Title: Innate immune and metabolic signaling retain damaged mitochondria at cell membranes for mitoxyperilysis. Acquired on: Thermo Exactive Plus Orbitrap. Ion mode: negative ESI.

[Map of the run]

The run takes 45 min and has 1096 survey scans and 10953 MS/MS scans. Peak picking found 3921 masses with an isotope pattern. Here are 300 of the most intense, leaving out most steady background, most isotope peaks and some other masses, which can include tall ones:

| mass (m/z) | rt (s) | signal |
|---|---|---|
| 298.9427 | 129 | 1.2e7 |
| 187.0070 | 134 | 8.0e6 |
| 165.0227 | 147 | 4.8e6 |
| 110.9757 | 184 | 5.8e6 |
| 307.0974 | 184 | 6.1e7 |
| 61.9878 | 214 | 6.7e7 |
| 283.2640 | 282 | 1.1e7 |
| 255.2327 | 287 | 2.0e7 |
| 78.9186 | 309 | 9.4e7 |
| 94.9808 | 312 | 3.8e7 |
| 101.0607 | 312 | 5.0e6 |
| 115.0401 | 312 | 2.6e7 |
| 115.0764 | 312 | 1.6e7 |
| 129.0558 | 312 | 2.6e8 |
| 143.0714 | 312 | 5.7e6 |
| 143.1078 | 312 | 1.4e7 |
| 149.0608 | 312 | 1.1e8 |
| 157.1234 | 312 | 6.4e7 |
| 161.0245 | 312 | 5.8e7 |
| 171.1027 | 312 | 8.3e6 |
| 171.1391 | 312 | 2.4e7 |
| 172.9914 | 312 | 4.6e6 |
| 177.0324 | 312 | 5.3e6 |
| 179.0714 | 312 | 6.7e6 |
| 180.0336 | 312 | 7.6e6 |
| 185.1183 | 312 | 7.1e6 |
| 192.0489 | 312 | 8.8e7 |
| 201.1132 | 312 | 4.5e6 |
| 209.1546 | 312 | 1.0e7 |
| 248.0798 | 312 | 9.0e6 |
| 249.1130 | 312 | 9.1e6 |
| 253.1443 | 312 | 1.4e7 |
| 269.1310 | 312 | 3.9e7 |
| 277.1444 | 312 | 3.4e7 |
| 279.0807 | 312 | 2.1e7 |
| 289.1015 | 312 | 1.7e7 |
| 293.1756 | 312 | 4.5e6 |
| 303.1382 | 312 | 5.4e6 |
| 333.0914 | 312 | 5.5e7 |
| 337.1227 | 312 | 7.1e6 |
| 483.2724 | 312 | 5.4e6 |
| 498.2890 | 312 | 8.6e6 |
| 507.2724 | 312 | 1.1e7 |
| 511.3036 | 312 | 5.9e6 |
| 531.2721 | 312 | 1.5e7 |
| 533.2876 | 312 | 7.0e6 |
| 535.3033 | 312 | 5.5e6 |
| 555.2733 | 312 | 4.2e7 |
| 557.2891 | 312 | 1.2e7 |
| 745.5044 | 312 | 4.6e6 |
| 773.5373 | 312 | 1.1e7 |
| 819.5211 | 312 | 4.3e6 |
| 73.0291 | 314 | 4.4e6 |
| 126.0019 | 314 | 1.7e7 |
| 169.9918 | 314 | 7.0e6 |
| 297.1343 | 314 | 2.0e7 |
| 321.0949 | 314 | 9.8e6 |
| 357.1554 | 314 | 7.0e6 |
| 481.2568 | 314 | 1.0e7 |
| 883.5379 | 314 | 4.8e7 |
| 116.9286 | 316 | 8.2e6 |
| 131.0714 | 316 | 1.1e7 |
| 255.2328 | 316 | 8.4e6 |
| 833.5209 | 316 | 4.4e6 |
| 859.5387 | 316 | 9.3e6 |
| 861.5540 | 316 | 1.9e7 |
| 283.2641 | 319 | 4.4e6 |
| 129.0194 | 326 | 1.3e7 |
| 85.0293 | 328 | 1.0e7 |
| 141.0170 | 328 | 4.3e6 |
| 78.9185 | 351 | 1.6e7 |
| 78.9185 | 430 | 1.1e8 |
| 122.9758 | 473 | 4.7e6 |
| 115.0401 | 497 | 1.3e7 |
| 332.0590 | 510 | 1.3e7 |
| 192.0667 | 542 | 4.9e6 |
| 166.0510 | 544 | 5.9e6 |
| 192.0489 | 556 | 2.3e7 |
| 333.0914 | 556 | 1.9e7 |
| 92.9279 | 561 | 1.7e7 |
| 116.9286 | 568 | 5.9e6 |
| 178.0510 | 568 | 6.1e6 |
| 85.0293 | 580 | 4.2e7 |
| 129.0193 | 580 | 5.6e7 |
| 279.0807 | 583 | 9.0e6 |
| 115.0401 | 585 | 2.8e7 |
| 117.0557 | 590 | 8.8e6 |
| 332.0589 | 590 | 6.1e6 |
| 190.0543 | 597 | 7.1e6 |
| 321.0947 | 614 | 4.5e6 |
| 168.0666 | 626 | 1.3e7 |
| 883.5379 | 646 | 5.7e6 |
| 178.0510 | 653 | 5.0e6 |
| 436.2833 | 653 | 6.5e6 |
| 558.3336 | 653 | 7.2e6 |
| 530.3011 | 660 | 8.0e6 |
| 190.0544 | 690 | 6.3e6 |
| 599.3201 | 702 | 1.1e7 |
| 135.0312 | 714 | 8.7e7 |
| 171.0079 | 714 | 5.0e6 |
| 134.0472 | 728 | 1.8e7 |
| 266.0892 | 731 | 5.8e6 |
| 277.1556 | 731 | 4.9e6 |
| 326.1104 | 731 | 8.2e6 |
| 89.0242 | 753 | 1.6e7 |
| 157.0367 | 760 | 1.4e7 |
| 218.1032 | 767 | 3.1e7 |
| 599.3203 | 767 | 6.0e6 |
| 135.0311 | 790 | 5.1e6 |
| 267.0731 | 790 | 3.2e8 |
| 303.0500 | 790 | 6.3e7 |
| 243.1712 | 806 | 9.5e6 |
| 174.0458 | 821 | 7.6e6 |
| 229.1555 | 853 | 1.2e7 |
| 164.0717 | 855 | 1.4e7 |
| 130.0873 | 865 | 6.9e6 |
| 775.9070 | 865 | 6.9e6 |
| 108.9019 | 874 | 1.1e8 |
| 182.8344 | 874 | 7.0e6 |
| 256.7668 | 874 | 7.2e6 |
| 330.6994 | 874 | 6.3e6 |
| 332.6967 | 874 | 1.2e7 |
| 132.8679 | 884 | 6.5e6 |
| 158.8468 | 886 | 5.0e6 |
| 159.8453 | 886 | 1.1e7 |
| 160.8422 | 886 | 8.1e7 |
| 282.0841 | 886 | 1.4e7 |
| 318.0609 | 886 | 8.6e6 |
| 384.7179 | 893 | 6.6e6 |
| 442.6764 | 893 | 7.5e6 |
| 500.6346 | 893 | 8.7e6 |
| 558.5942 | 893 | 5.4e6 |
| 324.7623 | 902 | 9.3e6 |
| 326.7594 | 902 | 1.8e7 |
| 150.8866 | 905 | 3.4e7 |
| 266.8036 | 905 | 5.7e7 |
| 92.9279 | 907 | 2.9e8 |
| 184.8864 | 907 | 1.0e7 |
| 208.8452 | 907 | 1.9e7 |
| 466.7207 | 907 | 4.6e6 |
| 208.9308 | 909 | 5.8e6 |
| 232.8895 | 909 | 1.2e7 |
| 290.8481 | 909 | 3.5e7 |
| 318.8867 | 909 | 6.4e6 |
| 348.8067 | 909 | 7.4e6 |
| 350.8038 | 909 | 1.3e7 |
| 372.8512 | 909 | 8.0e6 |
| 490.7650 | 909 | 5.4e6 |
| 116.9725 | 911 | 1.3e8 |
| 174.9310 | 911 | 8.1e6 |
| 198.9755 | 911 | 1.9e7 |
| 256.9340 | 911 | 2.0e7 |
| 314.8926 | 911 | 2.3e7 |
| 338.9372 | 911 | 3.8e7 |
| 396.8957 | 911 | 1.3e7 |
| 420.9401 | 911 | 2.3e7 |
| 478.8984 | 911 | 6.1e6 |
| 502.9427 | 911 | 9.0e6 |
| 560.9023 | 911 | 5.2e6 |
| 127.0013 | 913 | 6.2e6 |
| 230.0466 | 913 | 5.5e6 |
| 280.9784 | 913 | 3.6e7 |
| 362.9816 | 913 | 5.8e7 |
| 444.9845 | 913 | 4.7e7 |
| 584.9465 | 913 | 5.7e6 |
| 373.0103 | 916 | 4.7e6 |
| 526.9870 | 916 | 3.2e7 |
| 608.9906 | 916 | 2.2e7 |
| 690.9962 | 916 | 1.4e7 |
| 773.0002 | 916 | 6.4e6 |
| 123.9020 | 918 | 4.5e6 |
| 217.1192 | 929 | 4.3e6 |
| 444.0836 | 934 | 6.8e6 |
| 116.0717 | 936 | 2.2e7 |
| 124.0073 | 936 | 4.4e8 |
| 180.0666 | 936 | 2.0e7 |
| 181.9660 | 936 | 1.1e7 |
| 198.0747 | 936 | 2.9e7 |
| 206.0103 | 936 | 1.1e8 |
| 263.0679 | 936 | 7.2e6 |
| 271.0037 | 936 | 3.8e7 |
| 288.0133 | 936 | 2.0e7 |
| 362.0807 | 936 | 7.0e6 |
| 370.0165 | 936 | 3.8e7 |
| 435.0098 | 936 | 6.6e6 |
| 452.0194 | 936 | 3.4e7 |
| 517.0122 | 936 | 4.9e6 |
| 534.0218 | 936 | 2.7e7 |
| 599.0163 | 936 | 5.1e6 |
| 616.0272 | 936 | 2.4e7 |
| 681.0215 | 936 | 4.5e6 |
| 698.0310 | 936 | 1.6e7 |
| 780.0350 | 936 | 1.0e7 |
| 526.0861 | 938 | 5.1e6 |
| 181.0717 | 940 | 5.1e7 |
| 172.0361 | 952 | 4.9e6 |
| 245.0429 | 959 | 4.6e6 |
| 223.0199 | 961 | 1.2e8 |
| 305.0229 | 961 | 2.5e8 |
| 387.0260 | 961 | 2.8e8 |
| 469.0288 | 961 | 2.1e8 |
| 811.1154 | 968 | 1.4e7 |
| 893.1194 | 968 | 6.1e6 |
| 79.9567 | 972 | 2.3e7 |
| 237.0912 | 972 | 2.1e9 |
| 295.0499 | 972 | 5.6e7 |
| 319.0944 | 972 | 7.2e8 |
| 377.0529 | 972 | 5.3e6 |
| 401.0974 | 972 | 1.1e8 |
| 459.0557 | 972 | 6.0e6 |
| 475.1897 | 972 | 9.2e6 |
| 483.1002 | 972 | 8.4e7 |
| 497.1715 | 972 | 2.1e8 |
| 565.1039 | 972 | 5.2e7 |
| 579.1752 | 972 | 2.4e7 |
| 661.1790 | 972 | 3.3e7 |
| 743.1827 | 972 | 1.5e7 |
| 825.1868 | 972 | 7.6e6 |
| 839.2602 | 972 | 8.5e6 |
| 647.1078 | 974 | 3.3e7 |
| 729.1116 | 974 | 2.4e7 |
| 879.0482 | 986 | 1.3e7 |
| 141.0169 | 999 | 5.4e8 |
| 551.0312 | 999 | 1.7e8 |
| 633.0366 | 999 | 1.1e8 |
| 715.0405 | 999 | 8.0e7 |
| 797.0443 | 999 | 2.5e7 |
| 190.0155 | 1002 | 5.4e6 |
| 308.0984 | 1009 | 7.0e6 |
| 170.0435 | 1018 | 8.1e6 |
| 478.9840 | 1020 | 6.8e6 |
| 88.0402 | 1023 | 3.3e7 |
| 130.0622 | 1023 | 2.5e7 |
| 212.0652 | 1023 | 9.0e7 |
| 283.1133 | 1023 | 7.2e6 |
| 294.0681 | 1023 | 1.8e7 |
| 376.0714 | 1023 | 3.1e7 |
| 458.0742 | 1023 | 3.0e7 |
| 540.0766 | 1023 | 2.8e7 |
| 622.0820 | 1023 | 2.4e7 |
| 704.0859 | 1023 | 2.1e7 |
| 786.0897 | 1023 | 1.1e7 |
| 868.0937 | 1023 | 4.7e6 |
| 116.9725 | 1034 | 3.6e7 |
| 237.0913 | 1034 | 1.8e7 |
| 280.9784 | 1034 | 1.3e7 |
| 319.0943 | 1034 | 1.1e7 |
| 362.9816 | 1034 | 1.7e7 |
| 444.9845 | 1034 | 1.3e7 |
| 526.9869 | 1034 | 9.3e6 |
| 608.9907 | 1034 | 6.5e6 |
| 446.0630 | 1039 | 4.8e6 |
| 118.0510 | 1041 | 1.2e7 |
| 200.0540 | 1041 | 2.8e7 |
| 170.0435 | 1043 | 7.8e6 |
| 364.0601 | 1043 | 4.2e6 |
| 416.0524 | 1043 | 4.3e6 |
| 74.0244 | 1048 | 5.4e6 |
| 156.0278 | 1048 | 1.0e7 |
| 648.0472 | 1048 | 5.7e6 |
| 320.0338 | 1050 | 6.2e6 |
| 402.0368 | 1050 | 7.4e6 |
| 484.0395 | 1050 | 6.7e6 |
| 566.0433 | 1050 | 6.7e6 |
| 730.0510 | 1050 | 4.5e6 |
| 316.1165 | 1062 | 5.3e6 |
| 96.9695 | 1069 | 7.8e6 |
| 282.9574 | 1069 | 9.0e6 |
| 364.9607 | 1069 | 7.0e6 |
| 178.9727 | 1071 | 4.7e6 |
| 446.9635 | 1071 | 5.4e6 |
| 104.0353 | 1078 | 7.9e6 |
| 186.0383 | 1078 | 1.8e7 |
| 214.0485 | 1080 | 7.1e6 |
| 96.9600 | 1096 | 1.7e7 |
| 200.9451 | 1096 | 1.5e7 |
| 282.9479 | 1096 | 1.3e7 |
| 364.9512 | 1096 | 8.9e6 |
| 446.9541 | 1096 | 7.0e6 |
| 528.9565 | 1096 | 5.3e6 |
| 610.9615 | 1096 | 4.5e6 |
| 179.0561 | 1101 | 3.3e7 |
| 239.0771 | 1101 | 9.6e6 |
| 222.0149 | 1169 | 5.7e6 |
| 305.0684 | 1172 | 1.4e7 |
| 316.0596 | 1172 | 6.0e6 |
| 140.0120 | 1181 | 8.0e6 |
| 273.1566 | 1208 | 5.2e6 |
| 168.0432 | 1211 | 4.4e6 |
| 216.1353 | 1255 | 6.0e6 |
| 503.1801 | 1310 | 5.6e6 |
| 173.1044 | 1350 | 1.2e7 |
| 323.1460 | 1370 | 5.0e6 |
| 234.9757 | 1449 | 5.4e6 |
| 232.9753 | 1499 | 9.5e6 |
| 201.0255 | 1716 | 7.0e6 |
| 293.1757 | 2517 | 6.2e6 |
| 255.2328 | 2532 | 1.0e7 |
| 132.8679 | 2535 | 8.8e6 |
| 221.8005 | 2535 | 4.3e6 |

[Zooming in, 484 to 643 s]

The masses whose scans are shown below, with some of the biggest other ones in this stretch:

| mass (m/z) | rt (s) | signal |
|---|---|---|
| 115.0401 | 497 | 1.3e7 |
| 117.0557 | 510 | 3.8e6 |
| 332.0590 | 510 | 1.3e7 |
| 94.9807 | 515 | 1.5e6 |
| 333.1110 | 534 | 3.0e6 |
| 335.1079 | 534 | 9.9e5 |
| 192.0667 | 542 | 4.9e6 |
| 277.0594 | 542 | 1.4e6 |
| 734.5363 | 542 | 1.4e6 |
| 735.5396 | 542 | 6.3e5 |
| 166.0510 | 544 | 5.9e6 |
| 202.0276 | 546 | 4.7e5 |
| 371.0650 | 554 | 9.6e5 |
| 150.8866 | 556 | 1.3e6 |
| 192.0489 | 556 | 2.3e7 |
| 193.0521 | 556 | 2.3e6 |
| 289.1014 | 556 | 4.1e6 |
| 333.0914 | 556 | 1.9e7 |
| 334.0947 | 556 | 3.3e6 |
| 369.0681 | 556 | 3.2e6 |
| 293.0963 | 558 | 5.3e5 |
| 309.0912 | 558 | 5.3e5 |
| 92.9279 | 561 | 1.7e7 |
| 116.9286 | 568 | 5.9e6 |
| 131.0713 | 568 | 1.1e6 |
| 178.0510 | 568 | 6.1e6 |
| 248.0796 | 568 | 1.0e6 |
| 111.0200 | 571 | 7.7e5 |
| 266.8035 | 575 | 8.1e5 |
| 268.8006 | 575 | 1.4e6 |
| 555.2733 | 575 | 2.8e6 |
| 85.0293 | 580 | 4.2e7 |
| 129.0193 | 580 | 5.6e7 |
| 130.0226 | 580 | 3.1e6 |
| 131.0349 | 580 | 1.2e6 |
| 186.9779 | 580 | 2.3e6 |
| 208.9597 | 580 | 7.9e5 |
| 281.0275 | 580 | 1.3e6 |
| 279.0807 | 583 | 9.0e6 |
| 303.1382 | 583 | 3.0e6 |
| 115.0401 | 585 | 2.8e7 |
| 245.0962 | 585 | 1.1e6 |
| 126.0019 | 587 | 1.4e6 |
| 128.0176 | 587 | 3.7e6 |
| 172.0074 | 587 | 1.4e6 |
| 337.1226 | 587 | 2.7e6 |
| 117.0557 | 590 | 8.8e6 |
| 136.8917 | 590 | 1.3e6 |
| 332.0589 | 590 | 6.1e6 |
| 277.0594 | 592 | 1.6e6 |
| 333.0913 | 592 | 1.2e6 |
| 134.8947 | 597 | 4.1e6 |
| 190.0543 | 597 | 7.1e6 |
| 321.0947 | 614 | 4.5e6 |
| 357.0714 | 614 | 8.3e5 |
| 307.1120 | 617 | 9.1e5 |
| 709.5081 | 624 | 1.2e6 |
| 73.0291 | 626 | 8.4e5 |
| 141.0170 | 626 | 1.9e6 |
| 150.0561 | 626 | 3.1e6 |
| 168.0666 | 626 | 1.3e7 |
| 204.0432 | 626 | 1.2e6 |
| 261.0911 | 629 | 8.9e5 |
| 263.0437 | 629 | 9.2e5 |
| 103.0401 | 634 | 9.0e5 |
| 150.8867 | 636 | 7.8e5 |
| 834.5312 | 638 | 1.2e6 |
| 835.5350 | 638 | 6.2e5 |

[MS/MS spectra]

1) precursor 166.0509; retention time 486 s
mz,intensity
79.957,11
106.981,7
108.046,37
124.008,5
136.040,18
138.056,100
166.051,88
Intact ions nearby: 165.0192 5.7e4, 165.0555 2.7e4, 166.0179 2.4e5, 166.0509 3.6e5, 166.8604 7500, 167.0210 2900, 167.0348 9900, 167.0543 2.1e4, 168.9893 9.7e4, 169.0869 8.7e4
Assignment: C8H9NO3, seen as [M-H]-. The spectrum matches Pyridoxal, c1(C)ncc(CO)c(C=O)c1O (MSI level 2). Belongs to Pyridines and derivatives.
Peak formulas, by exact mass:
  m/z 108.046 C6H6NO- (C2H2O2 lost)
  m/z 136.040 C7H6NO2- (CH2O lost)
  m/z 138.056 C7H8NO2- (CO lost)
  m/z 166.051 C8H8NO3- (precursor)

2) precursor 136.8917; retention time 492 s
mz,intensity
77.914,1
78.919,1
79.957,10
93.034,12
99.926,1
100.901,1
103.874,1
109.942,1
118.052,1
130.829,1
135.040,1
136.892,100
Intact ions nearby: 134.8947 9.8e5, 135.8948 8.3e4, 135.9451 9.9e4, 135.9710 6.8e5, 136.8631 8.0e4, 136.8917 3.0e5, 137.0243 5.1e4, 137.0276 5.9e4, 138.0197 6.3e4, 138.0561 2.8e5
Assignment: Likely inorganic or metal-containing ion. Confidence 0.80.

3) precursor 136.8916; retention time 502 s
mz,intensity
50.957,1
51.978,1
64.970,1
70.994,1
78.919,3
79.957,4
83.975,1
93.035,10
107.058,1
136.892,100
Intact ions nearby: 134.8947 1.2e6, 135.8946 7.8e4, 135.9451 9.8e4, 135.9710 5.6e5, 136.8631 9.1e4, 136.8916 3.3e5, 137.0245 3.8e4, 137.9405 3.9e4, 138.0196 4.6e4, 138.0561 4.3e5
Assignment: Likely inorganic or metal-containing ion. Confidence 0.80.

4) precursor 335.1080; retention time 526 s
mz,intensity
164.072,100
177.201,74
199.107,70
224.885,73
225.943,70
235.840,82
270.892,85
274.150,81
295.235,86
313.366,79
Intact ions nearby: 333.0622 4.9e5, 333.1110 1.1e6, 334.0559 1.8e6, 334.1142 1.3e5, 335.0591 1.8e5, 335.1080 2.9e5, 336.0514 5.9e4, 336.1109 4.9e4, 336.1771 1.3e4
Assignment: Best ion formula, uncertain: C16H19N2O4S-. This ion alone may not settle the call. Much of the strong signal is not assigned to this ion.

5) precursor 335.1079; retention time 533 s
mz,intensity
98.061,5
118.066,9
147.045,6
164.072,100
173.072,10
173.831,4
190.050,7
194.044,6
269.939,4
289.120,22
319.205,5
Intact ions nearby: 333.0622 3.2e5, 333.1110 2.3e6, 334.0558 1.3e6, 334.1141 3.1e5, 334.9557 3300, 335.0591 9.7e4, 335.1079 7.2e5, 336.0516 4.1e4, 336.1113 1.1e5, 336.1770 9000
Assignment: Ion C16H19N2O4S-, likely [M+HCOO]- of C15H18N2O2S; structure open. This ion alone may not settle the call. Confidence 0.80.
Peak formulas, by exact mass:
  m/z 98.061 C5H8NO-
  m/z 118.066 C8H8N-
  m/z 147.045 C9H7O2-
  m/z 164.072 C9H10NO2-
  m/z 173.072 C10H9N2O-
  m/z 190.050 C10H8NO3-
  m/z 289.120 C15H17N2O4- (CH2S lost)

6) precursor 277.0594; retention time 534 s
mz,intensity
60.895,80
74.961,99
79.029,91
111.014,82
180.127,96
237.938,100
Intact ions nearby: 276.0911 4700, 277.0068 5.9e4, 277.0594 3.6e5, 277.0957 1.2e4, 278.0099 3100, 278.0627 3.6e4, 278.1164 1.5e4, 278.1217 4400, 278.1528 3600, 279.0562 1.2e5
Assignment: Best ion formula, uncertain: C10H14ClN2O5-. This ion alone may not settle the call. Much of the strong signal is not assigned to this ion.

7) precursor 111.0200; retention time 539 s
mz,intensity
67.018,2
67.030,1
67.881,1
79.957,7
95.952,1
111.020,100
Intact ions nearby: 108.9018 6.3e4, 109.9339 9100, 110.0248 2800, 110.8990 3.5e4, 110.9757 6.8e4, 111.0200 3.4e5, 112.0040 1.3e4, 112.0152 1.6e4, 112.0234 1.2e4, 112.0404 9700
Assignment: Likely inorganic or metal-containing ion. Confidence 0.80.

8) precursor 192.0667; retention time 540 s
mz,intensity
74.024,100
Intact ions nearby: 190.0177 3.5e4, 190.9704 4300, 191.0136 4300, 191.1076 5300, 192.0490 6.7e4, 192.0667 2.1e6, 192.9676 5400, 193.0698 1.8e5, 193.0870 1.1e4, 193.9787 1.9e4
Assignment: Likely Phenylacetylglycine, O=C(O)CNC(=O)Cc1ccccc1 or a close isomer (C10H11NO3, [M-H]-). Confidence 0.74.
Peak formulas, by exact mass:
  m/z 74.024 C2H4NO2-
Structure candidates for C10H11NO3 [M-H]-, most likely first:
  Phenylacetylglycine, O=C(O)CNC(=O)Cc1ccccc1 0.40
  none of these 0.60

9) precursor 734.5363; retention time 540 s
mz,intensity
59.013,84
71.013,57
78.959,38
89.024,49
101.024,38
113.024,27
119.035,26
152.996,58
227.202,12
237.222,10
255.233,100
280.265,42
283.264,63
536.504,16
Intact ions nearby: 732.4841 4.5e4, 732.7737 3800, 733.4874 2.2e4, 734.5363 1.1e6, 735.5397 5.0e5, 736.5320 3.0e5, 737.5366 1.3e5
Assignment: Tentative formulas, best first: C39H77NO9P-, score 0.50. Under C39H77NO9P-: fragment formulas: 536.504 C34H66NO3-, 283.264 C18H35O2-, 280.265 C18H34NO-, 255.233 C16H31O2-, 237.222 C16H29O-, 227.202 C14H27O2-, 152.996 C3H6O5P-, 119.035 C4H7O4-, 113.024 C5H5O3-, 101.024 C4H5O3-, 89.024 C3H5O3-, 78.959 O3P-, 71.013 C3H3O2-, 59.013 C2H3O2-.

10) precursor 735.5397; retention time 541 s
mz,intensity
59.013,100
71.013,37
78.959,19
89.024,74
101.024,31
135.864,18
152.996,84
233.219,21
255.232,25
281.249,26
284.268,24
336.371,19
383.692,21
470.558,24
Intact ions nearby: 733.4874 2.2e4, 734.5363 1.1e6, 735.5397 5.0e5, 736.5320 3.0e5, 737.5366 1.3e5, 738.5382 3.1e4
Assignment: Small ions: 101.024 C4H5O3-, 89.024 C3H5O3-, 71.013 C3H3O2-, 59.013 C2H3O2-. Commonly read as 89.024 (lactate), though other structures fit.

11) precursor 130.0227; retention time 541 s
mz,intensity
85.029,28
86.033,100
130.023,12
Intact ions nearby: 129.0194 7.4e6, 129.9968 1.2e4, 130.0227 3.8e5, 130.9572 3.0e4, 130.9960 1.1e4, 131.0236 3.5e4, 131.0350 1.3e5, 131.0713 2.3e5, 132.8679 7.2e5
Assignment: Ion formula C5H5O4-; adduct and structure open. What was isolated is the M+1 isotope of that ion.

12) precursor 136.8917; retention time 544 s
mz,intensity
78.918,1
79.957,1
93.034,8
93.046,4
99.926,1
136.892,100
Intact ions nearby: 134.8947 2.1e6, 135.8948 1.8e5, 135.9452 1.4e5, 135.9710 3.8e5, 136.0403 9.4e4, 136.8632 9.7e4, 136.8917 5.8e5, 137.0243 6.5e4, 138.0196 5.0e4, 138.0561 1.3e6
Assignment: Likely inorganic or metal-containing ion. A better scan would help confirm this. Confidence 0.78.

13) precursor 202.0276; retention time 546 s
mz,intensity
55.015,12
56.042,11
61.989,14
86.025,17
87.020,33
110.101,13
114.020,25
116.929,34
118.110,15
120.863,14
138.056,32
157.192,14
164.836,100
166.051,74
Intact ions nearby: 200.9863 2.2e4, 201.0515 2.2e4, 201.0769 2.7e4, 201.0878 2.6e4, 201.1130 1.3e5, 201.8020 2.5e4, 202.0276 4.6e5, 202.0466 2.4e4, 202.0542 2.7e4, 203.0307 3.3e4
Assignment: This mass peaks at the same time as that of scan 1, and together they fit one molecule, C8H9NO3, as [M-H]- there and [M+Cl]- here. That would make the ion C8H9ClNO3-.

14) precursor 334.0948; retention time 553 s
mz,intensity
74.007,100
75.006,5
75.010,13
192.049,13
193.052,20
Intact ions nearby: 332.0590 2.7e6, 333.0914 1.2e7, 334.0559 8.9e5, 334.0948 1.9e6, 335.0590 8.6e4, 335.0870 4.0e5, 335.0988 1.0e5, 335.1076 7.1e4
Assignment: Likely Penicillin G, CC1(C)SC2C(NC(=O)Cc3ccccc3)C(=O)N2C1C(=O)O or a close isomer (C16H18N2O4S, [M-H]-). Confidence 0.84. Likely class: Peptidomimetics. What was isolated is the M+1 isotope of that ion.

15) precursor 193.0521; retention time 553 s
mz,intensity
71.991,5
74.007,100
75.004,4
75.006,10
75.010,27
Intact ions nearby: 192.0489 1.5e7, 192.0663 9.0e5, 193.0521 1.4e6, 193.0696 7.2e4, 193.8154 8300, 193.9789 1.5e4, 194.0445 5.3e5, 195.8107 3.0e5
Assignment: Ion C10H10NOS-, likely [M-H]- of C10H11NOS; structure open. Confidence 0.90. Likely class: Benzene and substituted derivatives. What was isolated is the M+1 isotope of that ion.

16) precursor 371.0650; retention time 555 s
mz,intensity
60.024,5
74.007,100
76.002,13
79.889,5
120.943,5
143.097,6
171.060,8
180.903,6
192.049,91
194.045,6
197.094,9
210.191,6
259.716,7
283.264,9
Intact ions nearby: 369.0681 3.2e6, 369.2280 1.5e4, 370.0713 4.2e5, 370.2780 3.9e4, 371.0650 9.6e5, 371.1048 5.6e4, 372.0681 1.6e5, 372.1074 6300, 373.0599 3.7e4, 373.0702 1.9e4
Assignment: Likely Penicillin G, CC1(C)SC2C(NC(=O)Cc3ccccc3)C(=O)N2C1C(=O)O or a close isomer (C16H18N2O4S, [M+Cl]-). What was isolated is the M+2 isotope of that ion. Confidence 0.87.

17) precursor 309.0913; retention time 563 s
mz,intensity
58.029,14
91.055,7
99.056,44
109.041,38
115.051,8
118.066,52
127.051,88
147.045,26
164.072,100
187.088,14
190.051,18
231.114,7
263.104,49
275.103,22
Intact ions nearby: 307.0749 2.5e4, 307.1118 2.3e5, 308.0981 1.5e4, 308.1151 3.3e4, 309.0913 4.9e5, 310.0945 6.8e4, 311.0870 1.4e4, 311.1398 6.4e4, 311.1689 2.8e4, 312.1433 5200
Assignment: Ion C14H17N2O4S-, likely [M-H]- of C14H18N2O4S; structure open. Confidence 0.99. Likely class: Carboxylic acids and derivatives.
Peak formulas, by exact mass:
  m/z 58.029 C2H4NO-
  m/z 91.055 C7H7-
  m/z 99.056 C4H7N2O-
  m/z 109.041 C5H5N2O-
  m/z 115.051 C4H7N2O2-
  m/z 118.066 C8H8N-
  m/z 127.051 C5H7N2O2-
  m/z 147.045 C9H7O2-
  m/z 164.072 C9H10NO2-
  m/z 187.088 C11H11N2O-
  m/z 190.051 C10H8NO3-
  m/z 231.114 C13H15N2O2- (CH2O2S lost)
  m/z 263.104 C13H15N2O4- (CH2S lost)
  m/z 275.103 C14H15N2O4- (H2S lost)
Structure candidates for C14H18N2O4S [M-H]-, most likely first:
  CC(=O)NC(CS)C(=O)NC(Cc1ccccc1)C(=O)O (in silico) 0.15
  none of these 0.85

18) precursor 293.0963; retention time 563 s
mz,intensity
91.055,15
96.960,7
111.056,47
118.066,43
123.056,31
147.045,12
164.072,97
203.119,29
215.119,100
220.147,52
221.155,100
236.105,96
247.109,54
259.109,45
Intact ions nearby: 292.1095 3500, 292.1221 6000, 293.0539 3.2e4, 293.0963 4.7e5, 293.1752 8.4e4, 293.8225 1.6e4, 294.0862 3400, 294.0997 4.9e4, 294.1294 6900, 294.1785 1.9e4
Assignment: Neutral losses: H2S to 259.109. Small ions: 123.056 C6H7N2O-, 118.066 C8H8N-, 111.056 C5H7N2O-, 91.055 C7H7-.

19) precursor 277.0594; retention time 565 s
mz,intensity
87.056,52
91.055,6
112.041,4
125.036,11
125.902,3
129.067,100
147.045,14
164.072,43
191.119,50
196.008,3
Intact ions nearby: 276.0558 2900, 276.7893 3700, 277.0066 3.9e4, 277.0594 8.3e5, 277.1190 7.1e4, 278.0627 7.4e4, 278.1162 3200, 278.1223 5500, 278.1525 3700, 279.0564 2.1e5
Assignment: [M+Cl]- of C10H14N2O5, probably Thymidine, Cc1cn(C2CC(O)C(CO)O2)c(=O)[nH]c1=O. Confidence 0.86.
Peak formulas, by exact mass:
  m/z 87.056 C3H7N2O-
  m/z 91.055 C7H7-
  m/z 125.036 C5H5N2O2- (*n1cc(C)c(=O)[nH]c1=O)
  m/z 129.067 C5H9N2O2-
  m/z 147.045 C9H7O2-
  m/z 164.072 C9H10NO2-
Structure candidates for C10H14N2O5 [M+Cl]-, most likely first:
  Thymidine, Cc1cn(C2CC(O)C(CO)O2)c(=O)[nH]c1=O 0.86
  none of these 0.14

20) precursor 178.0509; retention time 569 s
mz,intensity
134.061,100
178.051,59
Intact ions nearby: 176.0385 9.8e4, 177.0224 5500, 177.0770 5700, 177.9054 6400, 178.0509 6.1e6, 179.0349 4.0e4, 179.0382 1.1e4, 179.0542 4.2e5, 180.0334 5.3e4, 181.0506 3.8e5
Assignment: Tentatively Hippuric acid, O=C(O)CNC(=O)c1ccccc1 or a related isomer (C9H9NO3, [M-H]-). Confidence 0.69.
Peak formulas, by exact mass:
  m/z 134.061 C8H8NO- (CO2 lost)
  m/z 178.051 C9H8NO3- (precursor)
Structure candidates for C9H9NO3 [M-H]-, most likely first:
  Hippuric acid, O=C(O)CNC(=O)c1ccccc1 0.35
  none of these 0.65

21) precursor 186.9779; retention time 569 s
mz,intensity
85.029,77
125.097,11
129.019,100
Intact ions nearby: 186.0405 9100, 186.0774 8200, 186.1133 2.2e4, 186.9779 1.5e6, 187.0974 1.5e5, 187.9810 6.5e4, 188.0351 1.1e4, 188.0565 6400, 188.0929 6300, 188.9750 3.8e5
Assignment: Not annotated.

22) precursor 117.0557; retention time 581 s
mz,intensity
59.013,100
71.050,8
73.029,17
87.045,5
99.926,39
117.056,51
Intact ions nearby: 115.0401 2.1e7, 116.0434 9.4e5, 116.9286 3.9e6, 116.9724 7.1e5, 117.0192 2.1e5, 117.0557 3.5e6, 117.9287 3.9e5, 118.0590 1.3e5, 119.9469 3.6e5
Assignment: Ion formula C5H9O3-; adduct and structure open. Confidence 1.00.
Peak formulas, by exact mass:
  m/z 59.013 C2H3O2- (C3H6O lost)
  m/z 71.050 C4H7O- (CH2O2 lost)
  m/z 73.029 C3H5O2- (C2H4O lost)
  m/z 87.045 C4H7O2- (CH2O lost)
  m/z 117.056 C5H9O3- (precursor)

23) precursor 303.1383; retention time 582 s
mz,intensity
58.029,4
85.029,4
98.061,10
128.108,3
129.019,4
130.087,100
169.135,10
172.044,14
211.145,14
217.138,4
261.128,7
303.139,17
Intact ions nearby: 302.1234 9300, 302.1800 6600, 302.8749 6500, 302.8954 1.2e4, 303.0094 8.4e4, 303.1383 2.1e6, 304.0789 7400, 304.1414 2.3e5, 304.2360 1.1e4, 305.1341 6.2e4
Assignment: Ion C13H23N2O4S-, likely [M-H]- of C13H24N2O4S; structure open. Confidence 1.00. Likely class: Carboxylic acids and derivatives.
Peak formulas, by exact mass:
  m/z 58.029 C2H4NO-
  m/z 85.029 C4H5O2-
  m/z 98.061 C5H8NO-
  m/z 130.087 C6H12NO2-
  m/z 169.135 C9H17N2O-
  m/z 172.044 C7H10NO2S-
  m/z 211.145 C11H19N2O2- (C2H4O2S lost)
  m/z 217.138 C10H21N2OS- (C3H2O3 lost)
  m/z 261.128 C11H21N2O3S- (C2H2O lost)
  m/z 303.139 C13H23N2O4S- (precursor)
Structure candidates for C13H24N2O4S [M-H]-, most likely first:
  N-acetyl-methionyl-isoleucine, CCC(C)C(NC(=O)C(CCSC)NC(C)=O)C(=O)O 0.15
  N-acetyl-methionyl-leucine, CSCCC(NC(C)=O)C(=O)NC(CC(C)C)C(=O)O 0.11
  none of these 0.74

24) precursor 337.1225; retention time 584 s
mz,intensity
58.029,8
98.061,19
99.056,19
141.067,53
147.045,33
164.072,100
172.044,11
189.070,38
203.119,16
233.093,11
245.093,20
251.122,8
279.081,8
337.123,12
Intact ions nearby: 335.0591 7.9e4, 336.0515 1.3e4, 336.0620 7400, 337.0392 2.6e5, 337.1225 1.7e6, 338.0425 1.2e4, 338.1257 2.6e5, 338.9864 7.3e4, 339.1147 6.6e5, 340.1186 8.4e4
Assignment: Ion formula C16H21N2O4S-; adduct and structure open. Confidence 1.00. Likely class: Carboxylic acids and derivatives.
Peak formulas, by exact mass:
  m/z 58.029 C2H4NO-
  m/z 98.061 C5H8NO-
  m/z 99.056 C4H7N2O-
  m/z 141.067 C6H9N2O2-
  m/z 147.045 C9H7O2-
  m/z 164.072 C9H10NO2-
  m/z 172.044 C7H10NO2S-
  m/z 203.119 C12H15N2O-
  m/z 233.093 C12H13N2O3-
  m/z 245.093 C13H13N2O3- (C3H8OS lost)
  m/z 251.122 C13H19N2OS- (C3H2O3 lost)
  m/z 279.081 C13H15N2O3S- (C3H6O lost)
  m/z 337.123 C16H21N2O4S- (precursor)

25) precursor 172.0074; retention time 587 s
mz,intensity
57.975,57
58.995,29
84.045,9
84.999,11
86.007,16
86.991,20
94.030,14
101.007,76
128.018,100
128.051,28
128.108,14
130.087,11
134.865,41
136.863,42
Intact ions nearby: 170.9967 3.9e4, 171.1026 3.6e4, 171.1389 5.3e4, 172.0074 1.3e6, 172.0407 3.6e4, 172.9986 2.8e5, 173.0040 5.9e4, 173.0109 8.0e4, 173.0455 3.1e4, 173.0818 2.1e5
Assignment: Ion formula C6H6NO3S-; adduct and structure open. Confidence 0.98.
Peak formulas, by exact mass:
  m/z 57.975 CNS-
  m/z 58.995 C2H3S-
  m/z 84.045 C4H6NO- (C2O2S lost)
  m/z 86.007 C3H4NS- (C3H2O3 lost)
  m/z 86.991 C3H3OS- (C3H3NO2 lost)
  m/z 94.030 C5H4NO- (CH2O2S lost)
  m/z 101.007 C4H5OS- (C2HNO2 lost)
  m/z 128.018 C5H6NOS- (CO2 lost)

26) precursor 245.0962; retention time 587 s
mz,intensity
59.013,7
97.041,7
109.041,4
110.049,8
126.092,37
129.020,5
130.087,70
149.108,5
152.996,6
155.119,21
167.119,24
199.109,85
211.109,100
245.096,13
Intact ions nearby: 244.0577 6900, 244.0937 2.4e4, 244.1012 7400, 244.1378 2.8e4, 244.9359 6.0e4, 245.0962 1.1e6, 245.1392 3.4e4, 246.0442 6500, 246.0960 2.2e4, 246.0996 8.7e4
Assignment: Ion formula C10H17N2O3S-; adduct and structure open. Confidence 0.99. Likely class: Carboxylic acids and derivatives.
Peak formulas, by exact mass:
  m/z 59.013 C2H3O2-
  m/z 97.041 C4H5N2O-
  m/z 126.092 C7H12NO-
  m/z 130.087 C6H12NO2-
  m/z 149.108 C9H13N2- (CH4O3S lost)
  m/z 155.119 C8H15N2O- (C2H2O2S lost)
  m/z 167.119 C9H15N2O- (CH2O2S lost)
  m/z 199.109 C9H15N2O3- (CH2S lost)
  m/z 211.109 C10H15N2O3- (H2S lost)
  m/z 245.096 C10H17N2O3S- (precursor)

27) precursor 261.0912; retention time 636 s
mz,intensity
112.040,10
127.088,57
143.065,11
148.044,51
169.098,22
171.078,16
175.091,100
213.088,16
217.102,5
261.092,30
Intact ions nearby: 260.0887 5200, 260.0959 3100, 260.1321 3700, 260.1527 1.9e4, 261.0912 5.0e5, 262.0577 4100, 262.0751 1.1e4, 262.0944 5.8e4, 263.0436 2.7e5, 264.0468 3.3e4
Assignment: Ion C10H17N2O4S-, likely [M-H]- of C10H18N2O4S; structure open. Confidence 0.99. Likely class: Carboxylic acids and derivatives.
Peak formulas, by exact mass:
  m/z 112.040 C5H6NO2-
  m/z 127.088 C6H11N2O-
  m/z 143.065 C6H11N2S-
  m/z 148.044 C5H10NO2S-
  m/z 169.098 C8H13N2O2- (C2H4O2S lost)
  m/z 171.078 C7H11N2O3- (C3H6OS lost)
  m/z 175.091 C7H15N2OS- (C3H2O3 lost)
  m/z 213.088 C9H13N2O4- (CH4S lost)
  m/z 217.102 C9H17N2O2S- (CO2 lost)
  m/z 261.092 C10H17N2O4S- (precursor)
Structure candidates for C10H18N2O4S [M-H]-, most likely first:
  2-(2-acetamidopropanoylamino)-4-methylsulfanylbutanoic acid, CSCCC(NC(=O)C(C)NC(C)=O)C(=O)O (in silico) 0.22
  none of these 0.78

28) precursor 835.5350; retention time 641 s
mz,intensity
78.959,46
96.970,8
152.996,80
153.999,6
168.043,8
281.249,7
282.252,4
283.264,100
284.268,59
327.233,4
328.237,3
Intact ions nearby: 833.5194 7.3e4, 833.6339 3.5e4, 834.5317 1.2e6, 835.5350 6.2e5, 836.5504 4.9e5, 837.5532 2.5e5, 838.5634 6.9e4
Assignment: Ion C43H80O13P-, likely [M-H]- of C43H81O13P; structure open. Confidence 0.93. Likely class: Glycerophospholipids.
Peak formulas, by exact mass:
  m/z 78.959 O3P-
  m/z 96.970 H2O4P-
  m/z 152.996 C3H6O5P-
  m/z 281.249 C18H33O2-
  m/z 283.264 C18H35O2-

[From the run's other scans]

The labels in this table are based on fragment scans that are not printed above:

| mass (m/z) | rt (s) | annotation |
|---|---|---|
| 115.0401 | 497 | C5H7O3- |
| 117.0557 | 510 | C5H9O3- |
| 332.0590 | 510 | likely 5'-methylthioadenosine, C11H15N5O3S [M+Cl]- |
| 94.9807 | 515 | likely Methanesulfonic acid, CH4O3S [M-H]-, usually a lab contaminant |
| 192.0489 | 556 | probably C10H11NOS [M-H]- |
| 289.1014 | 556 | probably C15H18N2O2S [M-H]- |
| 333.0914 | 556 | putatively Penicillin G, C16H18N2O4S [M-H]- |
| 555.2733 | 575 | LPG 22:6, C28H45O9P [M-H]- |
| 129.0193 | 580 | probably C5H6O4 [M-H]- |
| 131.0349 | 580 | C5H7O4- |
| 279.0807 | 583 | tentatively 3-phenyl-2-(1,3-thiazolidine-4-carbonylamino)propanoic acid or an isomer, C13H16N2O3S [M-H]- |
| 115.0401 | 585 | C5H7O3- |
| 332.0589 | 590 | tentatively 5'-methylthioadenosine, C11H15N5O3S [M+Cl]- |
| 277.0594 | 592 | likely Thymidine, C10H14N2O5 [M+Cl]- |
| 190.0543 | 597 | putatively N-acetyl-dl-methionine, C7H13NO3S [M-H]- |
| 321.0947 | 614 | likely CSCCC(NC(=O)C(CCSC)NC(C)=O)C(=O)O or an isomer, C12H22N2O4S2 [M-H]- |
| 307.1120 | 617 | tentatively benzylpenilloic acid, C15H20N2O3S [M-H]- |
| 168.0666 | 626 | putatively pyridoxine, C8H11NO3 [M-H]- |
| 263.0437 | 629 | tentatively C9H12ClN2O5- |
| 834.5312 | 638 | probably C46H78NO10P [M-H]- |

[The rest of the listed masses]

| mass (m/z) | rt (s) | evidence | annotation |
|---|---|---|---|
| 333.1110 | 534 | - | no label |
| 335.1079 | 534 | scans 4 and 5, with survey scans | probably an isotope peak of 333.1110, and not the ion that its scan alone suggests |
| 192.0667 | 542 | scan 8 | likely Phenylacetylglycine or an isomer, C10H11NO3 [M-H]- |
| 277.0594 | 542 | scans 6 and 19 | likely Thymidine, C10H14N2O5 [M+Cl]- |
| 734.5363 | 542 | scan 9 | no label |
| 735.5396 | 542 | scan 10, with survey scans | probably an isotope peak of 734.5363 |
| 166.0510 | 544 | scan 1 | putatively Pyridoxal, C8H9NO3 [M-H]- |
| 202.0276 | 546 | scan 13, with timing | probably [M+Cl]- of the molecule that gives 166.0510 (putatively Pyridoxal) |
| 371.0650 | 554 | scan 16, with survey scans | probably an isotope peak of 369.0681 |
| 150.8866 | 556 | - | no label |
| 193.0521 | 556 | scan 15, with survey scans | probably an isotope peak of 192.0489 |
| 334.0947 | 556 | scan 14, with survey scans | probably an isotope peak of 333.0914 |
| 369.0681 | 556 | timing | probably [M+Cl]- of the molecule that gives 333.0914 (putatively Penicillin G) |
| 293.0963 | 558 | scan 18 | no label |
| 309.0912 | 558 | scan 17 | probably C14H18N2O4S [M-H]- |
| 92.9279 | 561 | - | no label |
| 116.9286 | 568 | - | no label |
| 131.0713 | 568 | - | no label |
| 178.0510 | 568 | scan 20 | tentatively Hippuric acid or an isomer, C9H9NO3 [M-H]- |
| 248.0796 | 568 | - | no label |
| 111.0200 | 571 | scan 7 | probably an inorganic or metal-containing ion |
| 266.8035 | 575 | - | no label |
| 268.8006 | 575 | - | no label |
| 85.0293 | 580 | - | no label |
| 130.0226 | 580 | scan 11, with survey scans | probably an isotope peak of 129.0193 |
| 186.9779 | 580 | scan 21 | no label |
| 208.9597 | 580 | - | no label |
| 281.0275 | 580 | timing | probably [2M+Na-2H]- of the molecule that gives 129.0193 (C5H6O4) |
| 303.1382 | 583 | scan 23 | probably C13H24N2O4S [M-H]- |
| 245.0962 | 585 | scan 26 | C10H17N2O3S- |
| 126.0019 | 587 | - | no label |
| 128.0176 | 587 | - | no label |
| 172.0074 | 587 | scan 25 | C6H6NO3S- |
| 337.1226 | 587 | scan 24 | C16H21N2O4S- |
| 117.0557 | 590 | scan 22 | C5H9O3- |
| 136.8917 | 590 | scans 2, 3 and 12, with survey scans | probably an isotope peak of 134.8947 |
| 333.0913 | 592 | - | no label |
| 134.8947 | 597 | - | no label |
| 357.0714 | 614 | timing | probably [M+Cl]- of the molecule that gives 321.0947 (likely CSCCC(NC(=O)C(CCSC)NC(C)=O)C(=O)O or an isomer) |
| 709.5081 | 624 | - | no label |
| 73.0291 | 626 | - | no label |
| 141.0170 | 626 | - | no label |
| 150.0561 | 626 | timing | probably [M-H-H2O]- of the molecule that gives 168.0666 (putatively pyridoxine) |
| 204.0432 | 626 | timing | probably [M+Cl]- of the molecule that gives 168.0666 (putatively pyridoxine) |
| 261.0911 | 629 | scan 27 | probably C10H18N2O4S [M-H]- |
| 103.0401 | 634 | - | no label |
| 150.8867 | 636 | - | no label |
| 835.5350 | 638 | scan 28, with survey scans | probably an isotope peak of 834.5312, and not the ion that its scan alone suggests |

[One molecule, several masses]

- At 544 s, 2 masses probably come from one molecule, putatively Pyridoxal (C8H9NO3): 166.0510 [M-H]- and 202.0276 [M+Cl]-.
- At 556 s, 2 masses probably come from one molecule, putatively Penicillin G (C16H18N2O4S): 333.0914 [M-H]- and 369.0681 [M+Cl]-.
- At 580 s, 2 masses probably come from one molecule, C5H6O4: 129.0193 [M-H]- and 281.0275 [2M+Na-2H]-.
- At 614 s, 2 masses probably come from one molecule, likely CSCCC(NC(=O)C(CCSC)NC(C)=O)C(=O)O or an isomer (C12H22N2O4S2): 321.0947 [M-H]- and 357.0714 [M+Cl]-.
- At 626 s, 3 masses probably come from one molecule, putatively pyridoxine (C8H11NO3): 168.0666 [M-H]-, 204.0432 [M+Cl]- and 150.0561 [M-H-H2O]-.